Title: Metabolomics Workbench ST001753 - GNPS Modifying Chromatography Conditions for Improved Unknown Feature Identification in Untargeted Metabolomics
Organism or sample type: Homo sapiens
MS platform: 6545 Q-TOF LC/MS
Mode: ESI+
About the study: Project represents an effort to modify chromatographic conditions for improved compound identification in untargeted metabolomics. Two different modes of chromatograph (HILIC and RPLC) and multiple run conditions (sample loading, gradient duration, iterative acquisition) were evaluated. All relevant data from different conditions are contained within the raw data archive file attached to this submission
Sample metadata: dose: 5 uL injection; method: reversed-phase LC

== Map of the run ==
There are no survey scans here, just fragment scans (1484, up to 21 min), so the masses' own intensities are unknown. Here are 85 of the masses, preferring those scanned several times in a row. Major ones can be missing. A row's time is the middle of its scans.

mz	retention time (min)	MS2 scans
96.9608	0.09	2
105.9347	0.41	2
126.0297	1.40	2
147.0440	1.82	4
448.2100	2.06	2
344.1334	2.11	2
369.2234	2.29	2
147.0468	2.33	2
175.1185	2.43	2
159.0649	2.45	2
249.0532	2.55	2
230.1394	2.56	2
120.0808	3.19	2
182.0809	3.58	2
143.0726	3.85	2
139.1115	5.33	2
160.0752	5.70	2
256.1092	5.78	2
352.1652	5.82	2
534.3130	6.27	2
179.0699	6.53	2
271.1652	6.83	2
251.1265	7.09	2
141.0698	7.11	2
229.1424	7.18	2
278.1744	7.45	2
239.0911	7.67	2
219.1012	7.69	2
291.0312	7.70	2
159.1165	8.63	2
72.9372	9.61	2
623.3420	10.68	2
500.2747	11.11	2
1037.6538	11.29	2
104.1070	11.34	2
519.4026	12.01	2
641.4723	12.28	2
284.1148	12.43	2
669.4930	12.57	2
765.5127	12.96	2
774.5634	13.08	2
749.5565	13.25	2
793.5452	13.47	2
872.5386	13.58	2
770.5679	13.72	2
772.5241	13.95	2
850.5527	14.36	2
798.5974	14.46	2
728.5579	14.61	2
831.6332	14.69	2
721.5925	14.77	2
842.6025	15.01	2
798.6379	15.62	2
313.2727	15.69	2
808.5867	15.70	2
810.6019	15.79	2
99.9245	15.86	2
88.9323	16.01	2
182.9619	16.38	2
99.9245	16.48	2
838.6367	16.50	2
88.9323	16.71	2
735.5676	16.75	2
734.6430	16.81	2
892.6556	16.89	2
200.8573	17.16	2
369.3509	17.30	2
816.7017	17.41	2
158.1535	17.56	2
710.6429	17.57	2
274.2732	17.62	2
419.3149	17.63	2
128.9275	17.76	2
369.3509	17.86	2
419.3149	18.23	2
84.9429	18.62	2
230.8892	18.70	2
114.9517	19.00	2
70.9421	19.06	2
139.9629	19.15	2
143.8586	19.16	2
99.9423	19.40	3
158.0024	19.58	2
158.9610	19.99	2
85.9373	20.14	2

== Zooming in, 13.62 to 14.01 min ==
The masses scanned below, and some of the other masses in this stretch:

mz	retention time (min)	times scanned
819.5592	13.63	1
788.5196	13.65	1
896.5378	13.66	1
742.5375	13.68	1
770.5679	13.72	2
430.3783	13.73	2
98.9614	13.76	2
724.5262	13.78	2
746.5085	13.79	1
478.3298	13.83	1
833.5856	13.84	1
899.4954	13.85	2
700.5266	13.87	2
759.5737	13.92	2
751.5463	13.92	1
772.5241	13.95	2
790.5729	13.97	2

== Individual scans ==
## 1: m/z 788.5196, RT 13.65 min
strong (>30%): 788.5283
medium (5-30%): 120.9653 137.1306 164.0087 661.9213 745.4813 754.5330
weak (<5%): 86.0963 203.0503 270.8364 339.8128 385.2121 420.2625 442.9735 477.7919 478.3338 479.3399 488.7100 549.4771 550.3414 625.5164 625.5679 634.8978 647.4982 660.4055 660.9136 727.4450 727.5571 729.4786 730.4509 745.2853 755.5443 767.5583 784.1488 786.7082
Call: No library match. No formula scored well. Precursor loses H2S to 754.5330, C2H8NO4P to 647.4982. By mass alone: 86.0963 C5H12N+. Possible markers: 86.0963 (leucine or isoleucine immonium).

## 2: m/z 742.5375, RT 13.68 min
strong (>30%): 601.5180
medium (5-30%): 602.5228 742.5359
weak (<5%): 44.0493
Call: [M+H]+ of PE 36:3, C41H76NO8P (rule-based lipid annotation).
Annotated peaks:
  742.5359 = C41H77NO8P+ (precursor)
  601.5180 = C39H69O4+

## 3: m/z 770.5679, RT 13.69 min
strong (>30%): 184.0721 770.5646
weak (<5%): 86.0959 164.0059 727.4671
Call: Ion formula C43H81NO8P+; adduct and structure open. Likely class: Glycerophospholipids.
Annotated peaks:
  770.5646 = C43H81NO8P+ (precursor)
  184.0721 = C5H15NO4P+

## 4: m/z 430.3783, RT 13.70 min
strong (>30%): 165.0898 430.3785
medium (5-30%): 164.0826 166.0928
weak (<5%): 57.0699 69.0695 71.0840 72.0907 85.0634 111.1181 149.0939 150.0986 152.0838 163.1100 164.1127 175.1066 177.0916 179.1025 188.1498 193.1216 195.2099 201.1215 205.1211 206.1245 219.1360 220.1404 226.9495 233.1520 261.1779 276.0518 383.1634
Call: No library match. Ranked ion formulas (unconfirmed): C27H48N3O+ 0.12. By mass alone: 69.0695 C5H9+, 57.0699 C4H9+.

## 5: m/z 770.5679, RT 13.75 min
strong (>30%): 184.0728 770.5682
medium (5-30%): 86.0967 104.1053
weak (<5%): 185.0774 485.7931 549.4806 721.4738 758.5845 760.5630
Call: Ion formula C43H81NO8P+; adduct and structure open. Likely class: Glycerophospholipids.
Annotated peaks:
  770.5682 = C43H81NO8P+ (precursor)
  184.0728 = C5H15NO4P+
  86.0967 = C5H12N+

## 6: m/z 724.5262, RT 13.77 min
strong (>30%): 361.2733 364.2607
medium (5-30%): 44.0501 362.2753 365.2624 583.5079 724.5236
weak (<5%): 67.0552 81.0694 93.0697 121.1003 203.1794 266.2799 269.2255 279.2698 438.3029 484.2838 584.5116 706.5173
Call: C41H75NO7P+; most likely C41H74NO7P as [M+H]+. No structure assigned. Likely class: Glycerophospholipids.
Annotated peaks:
  724.5236 = C41H75NO7P+ (precursor)
  583.5079 = C39H67O3+
  361.2733 = C23H37O3+
  269.2255 = C20H29+
  203.1794 = C15H23+
  93.0697 = C7H9+
  44.0501 = C2H6N+

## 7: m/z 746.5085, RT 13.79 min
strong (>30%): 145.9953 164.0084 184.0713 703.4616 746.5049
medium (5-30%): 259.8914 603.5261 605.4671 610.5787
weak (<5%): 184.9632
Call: Comes out with scan 6, and the two masses fit one molecule, C41H74NO7P, as [M+H]+ there and [M+Na]+ here. That would make the ion C41H74NNaO7P+.

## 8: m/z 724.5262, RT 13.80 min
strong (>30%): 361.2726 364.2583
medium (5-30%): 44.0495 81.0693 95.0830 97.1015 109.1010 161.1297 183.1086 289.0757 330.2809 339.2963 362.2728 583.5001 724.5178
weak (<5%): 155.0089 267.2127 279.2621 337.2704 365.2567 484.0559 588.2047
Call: Ion formula C41H75NO7P+; adduct and structure open. Likely class: Glycerophospholipids.
Annotated peaks:
  724.5178 = C41H75NO7P+ (precursor)
  364.2583 = C22H36O4+•
  361.2726 = C23H37O3+
  109.1010 = C8H13+
  97.1015 = C7H13+
  81.0693 = C6H9+
  44.0495 = C2H6N+

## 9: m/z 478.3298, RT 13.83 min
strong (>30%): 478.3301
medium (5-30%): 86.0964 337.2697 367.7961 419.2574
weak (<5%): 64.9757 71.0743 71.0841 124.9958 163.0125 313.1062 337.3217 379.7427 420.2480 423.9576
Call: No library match. No formula scored well. Precursor loses C3H9N to 419.2574. By mass alone: 86.0964 C5H12N+. Possible markers: 86.0964 (leucine or isoleucine immonium).

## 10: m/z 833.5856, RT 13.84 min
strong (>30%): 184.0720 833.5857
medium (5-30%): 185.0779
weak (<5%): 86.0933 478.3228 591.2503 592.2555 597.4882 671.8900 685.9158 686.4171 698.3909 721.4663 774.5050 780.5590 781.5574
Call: Likely the lipid PC 40:7 (C48H82NO8P, [M+H]+). The selected precursor is its M+1 isotope peak.

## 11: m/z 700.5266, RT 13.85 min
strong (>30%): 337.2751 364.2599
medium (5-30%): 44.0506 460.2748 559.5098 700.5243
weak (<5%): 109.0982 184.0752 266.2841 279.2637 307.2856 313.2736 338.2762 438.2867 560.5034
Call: Tentatively the lipid PE O-34:3 (C39H74NO7P, [M+H]+).
Annotated peaks:
  700.5243 = C39H75NO7P+ (precursor)
  559.5098 = C37H67O3+
  364.2599 = C18H39NO4P+
  337.2751 = C24H35N+•

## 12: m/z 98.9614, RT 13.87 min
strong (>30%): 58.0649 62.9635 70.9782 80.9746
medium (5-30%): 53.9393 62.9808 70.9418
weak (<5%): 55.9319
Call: Reads as inorganic or metal-containing ion.

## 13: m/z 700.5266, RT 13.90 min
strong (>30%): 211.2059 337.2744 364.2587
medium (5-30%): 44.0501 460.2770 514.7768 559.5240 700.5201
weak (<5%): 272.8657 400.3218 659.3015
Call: Ion formula C39H75NO7P+; adduct and structure open. Likely class: Glycerophospholipids.
Annotated peaks:
  700.5201 = C39H75NO7P+ (precursor)
  364.2587 = C18H39NO4P+
  337.2744 = C21H37O3+
  211.2059 = C14H27O+
  44.0501 = C2H6N+

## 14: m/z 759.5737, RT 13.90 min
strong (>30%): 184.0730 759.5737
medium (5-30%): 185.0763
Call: Likely the lipid PC 34:2 (C42H80NO8P, [M+H]+). The selected precursor is its M+1 isotope peak.

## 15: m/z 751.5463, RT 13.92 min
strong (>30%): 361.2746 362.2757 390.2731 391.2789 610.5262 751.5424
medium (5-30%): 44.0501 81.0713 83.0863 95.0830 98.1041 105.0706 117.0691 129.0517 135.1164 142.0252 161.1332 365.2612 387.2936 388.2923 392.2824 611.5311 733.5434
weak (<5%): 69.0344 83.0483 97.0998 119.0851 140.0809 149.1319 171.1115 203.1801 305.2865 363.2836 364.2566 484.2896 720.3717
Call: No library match. No formula scored well. Precursor loses C2H8NO4P to 610.5262. By mass alone: 135.1164 C10H15+, 117.0691 C9H9+, 44.0501 C2H6N+.

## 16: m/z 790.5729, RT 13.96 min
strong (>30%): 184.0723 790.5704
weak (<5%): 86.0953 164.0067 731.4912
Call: Level 3: PC O-38:7 | C46H80NO7P | [M+H]+.
Annotated peaks:
  790.5704 = C46H81NO7P+ (precursor)
  184.0723 = C5H15NO4P+

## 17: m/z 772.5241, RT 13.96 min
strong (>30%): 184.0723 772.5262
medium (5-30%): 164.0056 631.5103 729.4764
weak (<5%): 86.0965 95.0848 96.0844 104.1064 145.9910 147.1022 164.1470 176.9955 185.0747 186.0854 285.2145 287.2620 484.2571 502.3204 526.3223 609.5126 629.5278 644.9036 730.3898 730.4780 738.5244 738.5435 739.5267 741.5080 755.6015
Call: Ion formula probably C43H76NNaO7P+. Likely class: Glycerophospholipids.
Annotated peaks:
  772.5262 = C43H76NNaO7P+ (precursor)
  484.2571 = C26H40NNaO4P+
  147.1022 = C7H15O3+
  95.0848 = C7H11+
  86.0965 = C5H12N+

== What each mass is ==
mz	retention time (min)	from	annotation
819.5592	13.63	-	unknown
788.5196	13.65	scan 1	unknown
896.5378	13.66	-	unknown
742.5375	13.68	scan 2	PE 36:3, C41H76NO8P [M+H]+
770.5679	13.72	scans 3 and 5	C43H81NO8P+
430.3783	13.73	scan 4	unknown
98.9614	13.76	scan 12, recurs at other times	probably an inorganic or metal-containing ion (perhaps background, or a peak's tail)
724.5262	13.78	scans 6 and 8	probably C41H74NO7P [M+H]+
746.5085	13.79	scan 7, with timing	probably [M+Na]+ of the molecule that gives 724.5262 (C41H74NO7P)
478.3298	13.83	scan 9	unknown
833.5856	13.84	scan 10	perhaps an isotope peak of C48H83NO8P+
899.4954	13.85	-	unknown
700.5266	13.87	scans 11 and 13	tentatively PE O-34:3, C39H74NO7P [M+H]+
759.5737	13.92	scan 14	perhaps an isotope peak of C42H81NO8P+
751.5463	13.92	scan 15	unknown
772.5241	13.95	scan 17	tentatively C43H76NNaO7P+
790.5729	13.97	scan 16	PC O-38:7, C46H80NO7P [M+H]+

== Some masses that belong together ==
- At 13.78 min, 2 masses probably come from one molecule, C41H74NO7P: 724.5262 [M+H]+ and 746.5085 [M+Na]+.